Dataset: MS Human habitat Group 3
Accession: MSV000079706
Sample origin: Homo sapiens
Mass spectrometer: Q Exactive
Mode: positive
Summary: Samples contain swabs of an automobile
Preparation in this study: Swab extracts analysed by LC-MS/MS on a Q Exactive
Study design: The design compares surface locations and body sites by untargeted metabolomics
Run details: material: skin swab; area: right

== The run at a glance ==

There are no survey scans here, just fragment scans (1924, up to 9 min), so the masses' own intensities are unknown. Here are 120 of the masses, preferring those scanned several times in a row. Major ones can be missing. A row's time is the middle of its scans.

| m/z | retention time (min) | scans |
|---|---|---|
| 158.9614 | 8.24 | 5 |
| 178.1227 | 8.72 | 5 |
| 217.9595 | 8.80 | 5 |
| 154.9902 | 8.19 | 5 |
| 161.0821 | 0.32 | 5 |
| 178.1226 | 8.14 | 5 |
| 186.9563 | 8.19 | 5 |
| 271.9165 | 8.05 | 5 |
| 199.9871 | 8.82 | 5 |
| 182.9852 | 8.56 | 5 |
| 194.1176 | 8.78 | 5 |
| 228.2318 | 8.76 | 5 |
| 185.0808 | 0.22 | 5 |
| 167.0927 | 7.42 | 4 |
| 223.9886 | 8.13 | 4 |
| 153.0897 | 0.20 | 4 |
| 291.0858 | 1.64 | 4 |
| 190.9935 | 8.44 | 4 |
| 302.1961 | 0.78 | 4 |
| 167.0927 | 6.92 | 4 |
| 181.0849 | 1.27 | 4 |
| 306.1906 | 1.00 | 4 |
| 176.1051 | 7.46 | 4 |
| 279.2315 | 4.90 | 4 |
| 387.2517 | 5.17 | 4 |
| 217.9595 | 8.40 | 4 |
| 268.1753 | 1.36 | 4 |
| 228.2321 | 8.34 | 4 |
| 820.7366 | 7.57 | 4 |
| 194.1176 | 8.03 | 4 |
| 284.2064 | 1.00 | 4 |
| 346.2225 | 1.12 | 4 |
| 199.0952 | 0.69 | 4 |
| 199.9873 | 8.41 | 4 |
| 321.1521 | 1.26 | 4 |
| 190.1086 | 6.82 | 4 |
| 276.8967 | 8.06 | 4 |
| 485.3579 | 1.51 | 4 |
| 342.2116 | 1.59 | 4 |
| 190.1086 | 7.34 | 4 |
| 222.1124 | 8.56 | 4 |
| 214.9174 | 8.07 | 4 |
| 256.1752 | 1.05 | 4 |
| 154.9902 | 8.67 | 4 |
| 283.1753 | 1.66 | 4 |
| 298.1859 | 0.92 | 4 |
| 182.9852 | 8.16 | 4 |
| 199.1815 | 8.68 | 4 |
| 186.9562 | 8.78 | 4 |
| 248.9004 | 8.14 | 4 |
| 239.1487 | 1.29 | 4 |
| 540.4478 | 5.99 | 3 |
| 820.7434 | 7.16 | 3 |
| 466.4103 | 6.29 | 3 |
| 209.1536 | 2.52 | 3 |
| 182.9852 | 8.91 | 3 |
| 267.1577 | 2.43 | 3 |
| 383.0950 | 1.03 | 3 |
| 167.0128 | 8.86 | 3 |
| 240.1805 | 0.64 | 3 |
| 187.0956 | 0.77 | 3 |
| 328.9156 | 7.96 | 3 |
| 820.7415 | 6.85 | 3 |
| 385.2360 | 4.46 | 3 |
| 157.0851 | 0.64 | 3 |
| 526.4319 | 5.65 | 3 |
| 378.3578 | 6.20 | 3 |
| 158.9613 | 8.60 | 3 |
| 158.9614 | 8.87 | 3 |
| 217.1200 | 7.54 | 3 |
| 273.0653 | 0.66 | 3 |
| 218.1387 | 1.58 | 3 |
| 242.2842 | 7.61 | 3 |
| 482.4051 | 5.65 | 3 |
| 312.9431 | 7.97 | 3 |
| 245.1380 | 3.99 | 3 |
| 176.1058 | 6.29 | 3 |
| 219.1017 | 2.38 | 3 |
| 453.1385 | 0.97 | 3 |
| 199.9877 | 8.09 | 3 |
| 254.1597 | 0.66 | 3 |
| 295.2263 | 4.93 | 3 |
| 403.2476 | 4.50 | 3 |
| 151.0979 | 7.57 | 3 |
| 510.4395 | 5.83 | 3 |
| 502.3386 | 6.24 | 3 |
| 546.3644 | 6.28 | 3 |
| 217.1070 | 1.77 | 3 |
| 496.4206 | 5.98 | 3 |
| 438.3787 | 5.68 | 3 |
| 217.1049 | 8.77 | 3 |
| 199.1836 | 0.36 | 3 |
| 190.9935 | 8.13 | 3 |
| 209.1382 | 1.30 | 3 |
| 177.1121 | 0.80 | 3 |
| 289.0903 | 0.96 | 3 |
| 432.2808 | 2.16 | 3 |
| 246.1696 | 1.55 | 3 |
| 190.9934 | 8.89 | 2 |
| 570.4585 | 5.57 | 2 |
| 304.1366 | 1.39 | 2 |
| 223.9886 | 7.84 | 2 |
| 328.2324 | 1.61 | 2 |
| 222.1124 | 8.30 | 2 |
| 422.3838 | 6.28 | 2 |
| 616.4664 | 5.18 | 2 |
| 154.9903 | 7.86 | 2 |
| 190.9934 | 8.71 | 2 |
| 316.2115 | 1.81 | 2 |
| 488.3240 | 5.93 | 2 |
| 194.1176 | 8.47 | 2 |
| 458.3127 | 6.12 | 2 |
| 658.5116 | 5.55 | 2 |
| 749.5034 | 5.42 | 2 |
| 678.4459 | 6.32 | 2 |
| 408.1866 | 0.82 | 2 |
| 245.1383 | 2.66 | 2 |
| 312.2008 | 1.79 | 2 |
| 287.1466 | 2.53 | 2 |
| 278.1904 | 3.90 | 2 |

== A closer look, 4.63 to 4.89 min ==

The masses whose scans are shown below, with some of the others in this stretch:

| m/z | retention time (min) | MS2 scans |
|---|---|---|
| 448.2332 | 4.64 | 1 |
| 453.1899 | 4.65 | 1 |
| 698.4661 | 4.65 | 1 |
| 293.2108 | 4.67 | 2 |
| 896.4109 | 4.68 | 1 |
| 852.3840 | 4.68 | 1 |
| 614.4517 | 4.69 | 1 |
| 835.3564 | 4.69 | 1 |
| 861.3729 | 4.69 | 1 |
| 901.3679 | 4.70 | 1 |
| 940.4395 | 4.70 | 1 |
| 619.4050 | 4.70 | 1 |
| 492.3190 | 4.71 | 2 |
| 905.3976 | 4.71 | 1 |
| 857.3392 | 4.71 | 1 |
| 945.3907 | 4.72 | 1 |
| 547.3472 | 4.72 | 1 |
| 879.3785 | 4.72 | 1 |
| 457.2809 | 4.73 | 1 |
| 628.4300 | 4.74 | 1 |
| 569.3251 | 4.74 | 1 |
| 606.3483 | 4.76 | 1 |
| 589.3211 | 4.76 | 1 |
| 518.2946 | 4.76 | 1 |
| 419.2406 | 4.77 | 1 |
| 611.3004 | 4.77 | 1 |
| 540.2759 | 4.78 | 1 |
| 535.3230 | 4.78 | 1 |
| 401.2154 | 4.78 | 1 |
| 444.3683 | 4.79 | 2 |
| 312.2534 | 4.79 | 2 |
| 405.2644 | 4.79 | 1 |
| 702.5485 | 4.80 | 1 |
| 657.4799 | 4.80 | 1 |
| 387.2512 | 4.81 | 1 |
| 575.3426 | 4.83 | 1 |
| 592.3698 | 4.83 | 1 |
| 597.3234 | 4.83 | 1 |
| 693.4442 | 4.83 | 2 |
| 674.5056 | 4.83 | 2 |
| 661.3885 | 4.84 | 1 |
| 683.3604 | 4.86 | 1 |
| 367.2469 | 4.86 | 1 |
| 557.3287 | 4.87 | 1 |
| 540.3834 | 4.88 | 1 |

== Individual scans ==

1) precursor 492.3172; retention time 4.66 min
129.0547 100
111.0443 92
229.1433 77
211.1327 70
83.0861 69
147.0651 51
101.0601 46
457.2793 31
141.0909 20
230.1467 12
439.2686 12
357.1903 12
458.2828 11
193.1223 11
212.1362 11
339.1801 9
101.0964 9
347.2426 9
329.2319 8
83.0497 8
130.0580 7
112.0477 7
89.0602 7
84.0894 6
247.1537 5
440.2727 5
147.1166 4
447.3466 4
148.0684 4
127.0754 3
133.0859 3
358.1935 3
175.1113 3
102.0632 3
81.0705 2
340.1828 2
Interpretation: C24H46NO9+; most likely C24H42O9 as [M+NH4]+. No structure assigned. Confidence 0.98.
Peaks: m/z 83.0497 C5H7O+ | m/z 83.0861 C6H11+ | m/z 89.0602 C4H9O2+ | m/z 101.0601 C5H9O2+ | m/z 101.0964 C6H13O+ | m/z 111.0443 C6H7O2+ | m/z 129.0547 C6H9O3+ | m/z 141.0909 C8H13O2+ | m/z 147.0651 C6H11O4+ | m/z 193.1223 C12H17O2+ | m/z 211.1327 C12H19O3+ | m/z 229.1433 C12H21O4+ | m/z 247.1537 C12H23O5+ | m/z 329.2319 C18H33O5+ | m/z 347.2426 C18H35O6+ | m/z 439.2686 C24H39O7+ loss of 2 H2O + NH3 | m/z 457.2793 C24H41O8+ loss of H2O + NH3
Possible structures for C24H42O9 [M+NH4]+ (probability): O=C(O)CCCCC(=O)OCCCCCCOC(=O)CCCCC(=O)OCCCCCCO (in silico) (0.15) | something else (0.85)

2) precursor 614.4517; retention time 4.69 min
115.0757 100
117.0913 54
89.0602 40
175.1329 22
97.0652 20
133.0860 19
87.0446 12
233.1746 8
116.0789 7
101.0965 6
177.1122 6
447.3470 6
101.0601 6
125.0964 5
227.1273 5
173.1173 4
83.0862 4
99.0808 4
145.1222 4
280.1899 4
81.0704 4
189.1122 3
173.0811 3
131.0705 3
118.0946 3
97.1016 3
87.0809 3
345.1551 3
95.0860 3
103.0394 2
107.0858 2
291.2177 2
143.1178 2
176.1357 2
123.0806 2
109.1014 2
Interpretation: Small ions: 117.0913 C6H13O2+, 115.0757 C6H11O2+, 101.0965 C6H13O+, 101.0601 C5H9O2+, 97.0652 C6H9O+, 89.0602 C4H9O2+, 87.0446 C4H7O2+.

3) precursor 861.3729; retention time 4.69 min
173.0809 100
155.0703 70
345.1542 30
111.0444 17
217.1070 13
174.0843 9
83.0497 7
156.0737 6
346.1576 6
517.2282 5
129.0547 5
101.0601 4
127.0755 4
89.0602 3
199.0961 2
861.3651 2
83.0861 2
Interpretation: Small ions: 111.0444 C6H7O2+, 83.0497 C5H7O+.

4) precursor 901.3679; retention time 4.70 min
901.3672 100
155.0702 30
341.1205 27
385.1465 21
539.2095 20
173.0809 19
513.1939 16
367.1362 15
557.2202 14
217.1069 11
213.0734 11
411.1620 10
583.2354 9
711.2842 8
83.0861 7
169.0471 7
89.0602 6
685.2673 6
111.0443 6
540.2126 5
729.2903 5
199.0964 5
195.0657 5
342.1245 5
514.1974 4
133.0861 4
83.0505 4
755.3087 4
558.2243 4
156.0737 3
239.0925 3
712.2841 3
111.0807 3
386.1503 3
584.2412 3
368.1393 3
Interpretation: Small ions: 111.0807 C7H11O+, 111.0443 C6H7O2+, 89.0602 C4H9O2+, 83.0861 C6H11+.

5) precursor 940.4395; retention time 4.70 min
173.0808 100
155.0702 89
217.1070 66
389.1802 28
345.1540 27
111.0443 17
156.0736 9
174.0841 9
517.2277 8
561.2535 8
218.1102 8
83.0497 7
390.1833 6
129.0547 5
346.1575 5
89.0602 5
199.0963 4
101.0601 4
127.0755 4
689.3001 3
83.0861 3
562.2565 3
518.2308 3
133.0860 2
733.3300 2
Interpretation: Small ions: 111.0443 C6H7O2+, 83.0497 C5H7O+.

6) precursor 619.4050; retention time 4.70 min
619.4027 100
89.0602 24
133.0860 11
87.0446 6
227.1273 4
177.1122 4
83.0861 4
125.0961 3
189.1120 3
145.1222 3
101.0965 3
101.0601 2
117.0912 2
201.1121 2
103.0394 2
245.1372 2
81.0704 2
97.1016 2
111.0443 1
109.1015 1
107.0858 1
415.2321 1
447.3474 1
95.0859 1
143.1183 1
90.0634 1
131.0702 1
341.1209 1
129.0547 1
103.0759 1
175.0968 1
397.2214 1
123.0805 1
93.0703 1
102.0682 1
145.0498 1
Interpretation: Tentative formulas, best first: C32H59O11+, score 0.71. If right, neutral C32H58O11, [M+H]+. Assuming C32H59O11+: assigned product ions: 415.2321 C21H35O8+, 227.1273 C12H19O4+, 201.1121 C10H17O4+, 189.1120 C9H17O4+, 175.0968 C8H15O4+, 145.1222 C8H17O2+, 131.0702 C6H11O3+, 129.0547 C6H9O3+, 125.0961 C8H13O+, 123.0805 C8H11O+, 117.0912 C6H13O2+, 111.0443 C6H7O2+, 109.1015 C8H13+, 107.0858 C8H11+, 103.0759 C5H11O2+, 103.0394 C4H7O3+, 101.0965 C6H13O+, 101.0601 C5H9O2+, 97.1016 C7H13+, 95.0859 C7H11+, 93.0703 C7H9+, 89.0602 C4H9O2+, 87.0446 C4H7O2+, 83.0861 C6H11+, 81.0704 C6H9+.

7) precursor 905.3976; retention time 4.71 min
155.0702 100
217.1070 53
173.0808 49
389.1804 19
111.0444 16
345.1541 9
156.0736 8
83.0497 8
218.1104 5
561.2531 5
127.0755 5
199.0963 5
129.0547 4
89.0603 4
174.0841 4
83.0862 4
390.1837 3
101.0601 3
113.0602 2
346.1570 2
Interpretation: Small ions: 111.0444 C6H7O2+, 83.0497 C5H7O+.

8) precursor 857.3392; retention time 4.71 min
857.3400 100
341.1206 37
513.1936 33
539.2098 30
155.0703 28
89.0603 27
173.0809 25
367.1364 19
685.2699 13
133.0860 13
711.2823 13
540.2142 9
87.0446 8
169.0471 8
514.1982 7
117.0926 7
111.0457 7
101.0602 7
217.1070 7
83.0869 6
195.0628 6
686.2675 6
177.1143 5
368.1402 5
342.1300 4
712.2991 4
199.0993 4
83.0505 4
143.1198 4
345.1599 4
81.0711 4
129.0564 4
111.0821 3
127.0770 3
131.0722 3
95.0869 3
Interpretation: Mass differences fit C6H10O4 to 711.2823. Small ions: 101.0602 C5H9O2+, 89.0603 C4H9O2+, 87.0446 C4H7O2+.

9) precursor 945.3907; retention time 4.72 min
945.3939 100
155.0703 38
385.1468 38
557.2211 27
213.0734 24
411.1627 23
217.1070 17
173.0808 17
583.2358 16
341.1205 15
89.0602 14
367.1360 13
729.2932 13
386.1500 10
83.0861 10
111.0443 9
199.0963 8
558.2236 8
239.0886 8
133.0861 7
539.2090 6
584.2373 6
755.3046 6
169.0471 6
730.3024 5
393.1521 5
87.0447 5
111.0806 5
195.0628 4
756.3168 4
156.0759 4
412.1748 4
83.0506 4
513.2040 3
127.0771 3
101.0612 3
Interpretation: Small ions: 111.0806 C7H11O+, 111.0443 C6H7O2+, 89.0602 C4H9O2+, 87.0447 C4H7O2+, 83.0861 C6H11+.

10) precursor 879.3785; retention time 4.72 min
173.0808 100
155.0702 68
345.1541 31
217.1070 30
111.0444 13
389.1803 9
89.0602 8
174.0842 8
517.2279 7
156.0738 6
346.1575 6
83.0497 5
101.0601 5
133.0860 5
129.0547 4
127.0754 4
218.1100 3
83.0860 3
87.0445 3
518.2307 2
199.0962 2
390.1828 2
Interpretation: Small ions: 111.0444 C6H7O2+, 89.0602 C4H9O2+, 83.0497 C5H7O+.

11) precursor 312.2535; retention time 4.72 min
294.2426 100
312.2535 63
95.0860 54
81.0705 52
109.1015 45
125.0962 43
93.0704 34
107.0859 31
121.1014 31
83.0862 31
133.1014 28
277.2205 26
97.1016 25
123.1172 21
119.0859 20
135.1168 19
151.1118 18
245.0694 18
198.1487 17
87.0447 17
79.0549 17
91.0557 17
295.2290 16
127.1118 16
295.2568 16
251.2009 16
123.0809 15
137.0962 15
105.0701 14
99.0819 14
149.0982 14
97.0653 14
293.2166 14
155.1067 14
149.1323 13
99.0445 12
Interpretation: Composition C18H34NO3+; not identified further. Confidence 1.00.
Peaks: m/z 79.0549 C6H7+ | m/z 81.0705 C6H9+ | m/z 83.0862 C6H11+ | m/z 87.0447 C4H7O2+ | m/z 93.0704 C7H9+ | m/z 95.0860 C7H11+ | m/z 97.0653 C6H9O+ | m/z 97.1016 C7H13+ | m/z 99.0445 C5H7O2+ | m/z 105.0701 C8H9+ | m/z 107.0859 C8H11+ | m/z 109.1015 C8H13+ | m/z 119.0859 C9H11+ | m/z 121.1014 C9H13+ | m/z 123.0809 C8H11O+ | m/z 123.1172 C9H15+ | m/z 125.0962 C8H13O+ | m/z 127.1118 C8H15O+ | m/z 135.1168 C10H15+ | m/z 137.0962 C9H13O+ | m/z 149.1323 C11H17+ | m/z 151.1118 C10H15O+ | m/z 155.1067 C9H15O2+ | m/z 198.1487 C11H20NO2+ | m/z 251.2009 C16H27O2+ loss of C2H7NO | m/z 294.2426 C18H32NO2+ loss of H2O | m/z 312.2535 precursor

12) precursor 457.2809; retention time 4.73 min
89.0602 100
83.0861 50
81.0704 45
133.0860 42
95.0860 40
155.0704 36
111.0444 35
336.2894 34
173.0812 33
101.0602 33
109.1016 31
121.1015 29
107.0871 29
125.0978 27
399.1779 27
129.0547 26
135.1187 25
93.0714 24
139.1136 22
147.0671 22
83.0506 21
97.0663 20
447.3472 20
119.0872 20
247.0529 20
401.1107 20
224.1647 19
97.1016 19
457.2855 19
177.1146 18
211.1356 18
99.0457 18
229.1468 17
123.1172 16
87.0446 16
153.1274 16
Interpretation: Tentative composition C24H41O8+. This scan alone may not settle the call. Confidence 0.61.
Peaks: m/z 81.0704 C6H9+ | m/z 83.0861 C6H11+ | m/z 87.0446 C4H7O2+ | m/z 89.0602 C4H9O2+ | m/z 95.0860 C7H11+ | m/z 97.1016 C7H13+ | m/z 101.0602 C5H9O2+ | m/z 109.1016 C8H13+ | m/z 111.0444 C6H7O2+ | m/z 121.1015 C9H13+ | m/z 123.1172 C9H15+ | m/z 129.0547 C6H9O3+ | m/z 153.1274 C10H17O+ | m/z 155.0704 C8H11O3+ | m/z 173.0812 C8H13O4+ | m/z 457.2855 precursor

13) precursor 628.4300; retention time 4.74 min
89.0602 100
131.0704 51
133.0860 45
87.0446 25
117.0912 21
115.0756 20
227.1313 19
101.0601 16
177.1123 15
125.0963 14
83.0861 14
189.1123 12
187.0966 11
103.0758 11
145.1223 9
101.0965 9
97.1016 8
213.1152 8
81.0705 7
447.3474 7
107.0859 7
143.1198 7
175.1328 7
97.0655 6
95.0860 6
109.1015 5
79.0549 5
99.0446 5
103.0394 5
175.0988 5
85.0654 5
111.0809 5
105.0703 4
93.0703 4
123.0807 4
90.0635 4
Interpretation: Small ions: 125.0963 C8H13O+, 117.0912 C6H13O2+, 115.0756 C6H11O2+, 109.1015 C8H13+, 107.0859 C8H11+, 103.0758 C5H11O2+, 103.0394 C4H7O3+, 101.0965 C6H13O+, 101.0601 C5H9O2+, 99.0446 C5H7O2+, 97.1016 C7H13+, 97.0655 C6H9O+, 95.0860 C7H11+, 89.0602 C4H9O2+, 87.0446 C4H7O2+, 85.0654 C5H9O+, 83.0861 C6H11+, 81.0705 C6H9+, 79.0549 C6H7+. Tentative formulas, best first: C32H64NNaO7P+, score 0.17.

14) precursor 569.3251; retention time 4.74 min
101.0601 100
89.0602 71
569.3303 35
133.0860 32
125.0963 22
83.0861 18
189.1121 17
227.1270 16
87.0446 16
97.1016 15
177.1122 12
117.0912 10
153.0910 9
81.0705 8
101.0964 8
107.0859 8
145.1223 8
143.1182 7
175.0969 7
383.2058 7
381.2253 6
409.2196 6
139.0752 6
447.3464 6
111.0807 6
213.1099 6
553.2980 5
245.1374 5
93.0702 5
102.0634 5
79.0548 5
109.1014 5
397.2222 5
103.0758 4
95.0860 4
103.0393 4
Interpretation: Small ions: 143.1182 C7H15N2O+, 125.0963 C8H13O+, 117.0912 C6H13O2+, 111.0807 C7H11O+, 107.0859 C8H11+, 101.0964 C6H13O+, 101.0601 C5H9O2+, 97.1016 C7H13+, 89.0602 C4H9O2+, 87.0446 C4H7O2+, 83.0861 C6H11+, 81.0705 C6H9+.

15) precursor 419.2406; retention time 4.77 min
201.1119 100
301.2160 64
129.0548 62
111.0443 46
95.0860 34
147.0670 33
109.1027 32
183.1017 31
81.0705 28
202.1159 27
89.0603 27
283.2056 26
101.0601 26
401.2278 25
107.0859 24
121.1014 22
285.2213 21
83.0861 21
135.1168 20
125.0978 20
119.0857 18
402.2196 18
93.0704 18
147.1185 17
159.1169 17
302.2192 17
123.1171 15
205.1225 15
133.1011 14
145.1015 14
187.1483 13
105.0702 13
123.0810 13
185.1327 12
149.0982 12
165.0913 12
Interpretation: Small ions: 159.1169 C12H15+, 145.1015 C11H13+, 135.1168 C10H15+, 123.1171 C9H15+, 123.0810 C8H11O+, 121.1014 C9H13+, 119.0857 C9H11+, 111.0443 C6H7O2+, 107.0859 C8H11+, 105.0702 C8H9+, 101.0601 C5H9O2+, 95.0860 C7H11+, 93.0704 C7H9+, 89.0603 C4H9O2+, 83.0861 C6H11+, 81.0705 C6H9+.

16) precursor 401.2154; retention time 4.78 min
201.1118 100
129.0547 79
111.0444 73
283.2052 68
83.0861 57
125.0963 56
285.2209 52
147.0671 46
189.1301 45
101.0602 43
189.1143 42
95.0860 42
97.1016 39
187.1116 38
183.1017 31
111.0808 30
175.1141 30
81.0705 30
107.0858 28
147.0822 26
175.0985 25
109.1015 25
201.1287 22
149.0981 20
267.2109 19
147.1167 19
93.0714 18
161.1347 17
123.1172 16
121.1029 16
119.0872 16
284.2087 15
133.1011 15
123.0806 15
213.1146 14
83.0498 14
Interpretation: Composition C20H33O8+; not identified further. Confidence 0.91.
Peaks: m/z 81.0705 C6H9+ | m/z 83.0498 C5H7O+ | m/z 83.0861 C6H11+ | m/z 95.0860 C7H11+ | m/z 97.1016 C7H13+ | m/z 101.0602 C5H9O2+ | m/z 107.0858 C8H11+ | m/z 109.1015 C8H13+ | m/z 111.0444 C6H7O2+ | m/z 111.0808 C7H11O+ | m/z 123.0806 C8H11O+ | m/z 123.1172 C9H15+ | m/z 125.0963 C8H13O+ | m/z 129.0547 C6H9O3+ | m/z 147.1167 C11H15+ | m/z 183.1017 C10H15O3+ | m/z 187.1116 C13H15O+ | m/z 201.1118 C10H17O4+ | m/z 201.1287 C14H17O+

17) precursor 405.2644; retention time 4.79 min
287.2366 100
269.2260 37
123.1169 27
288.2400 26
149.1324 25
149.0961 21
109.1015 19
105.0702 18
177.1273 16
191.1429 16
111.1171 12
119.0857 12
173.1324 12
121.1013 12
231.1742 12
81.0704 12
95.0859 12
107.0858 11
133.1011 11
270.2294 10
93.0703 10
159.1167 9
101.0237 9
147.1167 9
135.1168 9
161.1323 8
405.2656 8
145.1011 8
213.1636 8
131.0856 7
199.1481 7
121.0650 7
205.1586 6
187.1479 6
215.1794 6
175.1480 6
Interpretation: Composition C24H37O5+; not identified further. Confidence 1.00.
Peaks: m/z 81.0704 C6H9+ | m/z 93.0703 C7H9+ | m/z 95.0859 C7H11+ | m/z 101.0237 C4H5O3+ | m/z 105.0702 C8H9+ | m/z 107.0858 C8H11+ | m/z 109.1015 C8H13+ | m/z 111.1171 C8H15+ | m/z 119.0857 C9H11+ | m/z 121.0650 C8H9O+ | m/z 121.1013 C9H13+ | m/z 123.1169 C9H15+ | m/z 131.0856 C10H11+ | m/z 135.1168 C10H15+ | m/z 145.1011 C11H13+ | m/z 147.1167 C11H15+ | m/z 149.0961 C10H13O+ | m/z 149.1324 C11H17+ | m/z 159.1167 C12H15+ | m/z 161.1323 C12H17+ | m/z 173.1324 C13H17+ | m/z 175.1480 C13H19+ | m/z 177.1273 C12H17O+ | m/z 187.1479 C14H19+ | m/z 191.1429 C13H19O+ | m/z 199.1481 C15H19+ | m/z 205.1586 C14H21O+ | m/z 213.1636 C16H21+ | m/z 215.1794 C16H23+ | m/z 231.1742 C16H23O+ | m/z 269.2260 C20H29+ | m/z 287.2366 C20H31O+ | m/z 405.2656 precursor

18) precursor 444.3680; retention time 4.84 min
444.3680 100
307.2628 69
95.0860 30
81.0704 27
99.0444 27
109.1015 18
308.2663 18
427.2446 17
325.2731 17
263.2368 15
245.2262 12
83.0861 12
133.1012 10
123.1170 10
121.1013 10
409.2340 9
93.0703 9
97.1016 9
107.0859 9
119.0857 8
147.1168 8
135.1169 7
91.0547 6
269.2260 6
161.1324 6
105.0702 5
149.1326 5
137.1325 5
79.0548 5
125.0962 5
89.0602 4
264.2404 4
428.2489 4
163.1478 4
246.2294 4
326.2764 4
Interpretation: Small ions: 163.1478 C12H19+, 161.1324 C12H17+, 149.1326 C11H17+, 147.1168 C11H15+, 137.1325 C10H17+, 135.1169 C10H15+, 123.1170 C9H15+, 121.1013 C9H13+, 119.0857 C9H11+, 109.1015 C8H13+, 107.0859 C8H11+, 105.0702 C8H9+, 99.0444 C5H7O2+, 97.1016 C7H13+, 95.0860 C7H11+, 93.0703 C7H9+, 91.0547 C7H7+, 89.0602 C4H9O2+, 83.0861 C6H11+, 81.0704 C6H9+, 79.0548 C6H7+. Tentative formulas, best first: C25H50NO5+, score 0.33.

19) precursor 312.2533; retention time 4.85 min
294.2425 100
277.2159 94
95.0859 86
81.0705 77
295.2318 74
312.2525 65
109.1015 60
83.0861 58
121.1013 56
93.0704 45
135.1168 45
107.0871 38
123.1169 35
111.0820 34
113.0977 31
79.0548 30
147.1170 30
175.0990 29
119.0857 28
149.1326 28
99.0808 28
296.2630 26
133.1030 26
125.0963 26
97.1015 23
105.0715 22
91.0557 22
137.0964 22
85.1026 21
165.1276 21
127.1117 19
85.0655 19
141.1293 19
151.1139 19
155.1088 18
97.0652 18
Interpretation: Composition C18H34NO3+; not identified further. Confidence 1.00.
Peaks: m/z 79.0548 C6H7+ | m/z 81.0705 C6H9+ | m/z 83.0861 C6H11+ | m/z 85.0655 C5H9O+ | m/z 93.0704 C7H9+ | m/z 95.0859 C7H11+ | m/z 97.0652 C6H9O+ | m/z 97.1015 C7H13+ | m/z 99.0808 C6H11O+ | m/z 109.1015 C8H13+ | m/z 119.0857 C9H11+ | m/z 121.1013 C9H13+ | m/z 123.1169 C9H15+ | m/z 125.0963 C8H13O+ | m/z 127.1117 C8H15O+ | m/z 135.1168 C10H15+ | m/z 137.0964 C9H13O+ | m/z 147.1170 C11H15+ | m/z 149.1326 C11H17+ | m/z 165.1276 C11H17O+ | m/z 277.2159 C18H29O2+ loss of H2O + NH3 | m/z 294.2425 C18H32NO2+ loss of H2O | m/z 312.2525 precursor

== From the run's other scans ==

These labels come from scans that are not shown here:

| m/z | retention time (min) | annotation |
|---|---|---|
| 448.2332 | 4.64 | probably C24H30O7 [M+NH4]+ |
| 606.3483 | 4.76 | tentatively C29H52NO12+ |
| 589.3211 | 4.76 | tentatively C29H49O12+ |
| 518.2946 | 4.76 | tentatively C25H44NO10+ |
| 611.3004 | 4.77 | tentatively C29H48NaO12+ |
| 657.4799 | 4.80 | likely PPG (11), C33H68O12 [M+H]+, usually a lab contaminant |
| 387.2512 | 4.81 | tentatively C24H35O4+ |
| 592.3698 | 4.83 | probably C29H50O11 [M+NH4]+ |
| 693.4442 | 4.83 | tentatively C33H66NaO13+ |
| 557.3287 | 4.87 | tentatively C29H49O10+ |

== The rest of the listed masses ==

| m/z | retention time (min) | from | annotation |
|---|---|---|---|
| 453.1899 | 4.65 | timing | probably [M+Na]+ of the molecule that gives 448.2332 (C24H30O7) |
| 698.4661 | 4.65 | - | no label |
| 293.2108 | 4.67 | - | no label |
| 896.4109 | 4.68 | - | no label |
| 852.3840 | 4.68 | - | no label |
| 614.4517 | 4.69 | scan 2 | no label |
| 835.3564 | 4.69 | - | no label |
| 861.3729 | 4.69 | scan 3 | no label |
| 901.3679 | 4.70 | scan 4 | no label |
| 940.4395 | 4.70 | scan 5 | no label |
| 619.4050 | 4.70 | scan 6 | no label |
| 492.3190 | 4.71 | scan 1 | probably C24H42O9 [M+NH4]+ |
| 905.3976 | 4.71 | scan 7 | no label |
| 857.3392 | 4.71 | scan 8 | no label |
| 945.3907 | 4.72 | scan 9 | no label |
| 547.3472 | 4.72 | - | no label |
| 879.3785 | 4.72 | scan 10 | no label |
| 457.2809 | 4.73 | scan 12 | tentatively C24H41O8+ |
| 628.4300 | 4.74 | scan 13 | no label |
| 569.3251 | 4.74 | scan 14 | no label |
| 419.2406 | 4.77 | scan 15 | no label |
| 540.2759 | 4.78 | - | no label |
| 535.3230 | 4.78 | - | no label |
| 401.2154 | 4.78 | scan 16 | C20H33O8+ |
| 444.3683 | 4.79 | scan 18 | no label |
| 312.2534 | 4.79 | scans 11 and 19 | C18H34NO3+ |
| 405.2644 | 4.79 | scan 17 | C24H37O5+ |
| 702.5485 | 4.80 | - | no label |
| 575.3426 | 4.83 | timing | probably [M+H]+ of the molecule that gives 592.3698 (C29H50O11) |
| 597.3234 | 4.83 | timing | probably [M+Na]+ of the molecule that gives 592.3698 (C29H50O11) |
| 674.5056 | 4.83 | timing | probably [M+NH4]+ of the molecule that gives 657.4799 (likely PPG (11)), usually a lab contaminant |
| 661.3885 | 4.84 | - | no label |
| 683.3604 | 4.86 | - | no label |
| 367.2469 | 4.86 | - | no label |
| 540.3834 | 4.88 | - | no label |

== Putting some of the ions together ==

- At 4.64 min, 2 masses probably come from one molecule, C24H30O7: 448.2332 [M+NH4]+ and 453.1899 [M+Na]+.
- At 4.80 min, 2 masses probably come from one molecule, likely PPG (11) (C33H68O12), usually a lab contaminant: 657.4799 [M+H]+ and 674.5056 [M+NH4]+.
- At 4.83 min, 3 masses probably come from one molecule, C29H50O11: 592.3698 [M+NH4]+, 575.3426 [M+H]+ and 597.3234 [M+Na]+.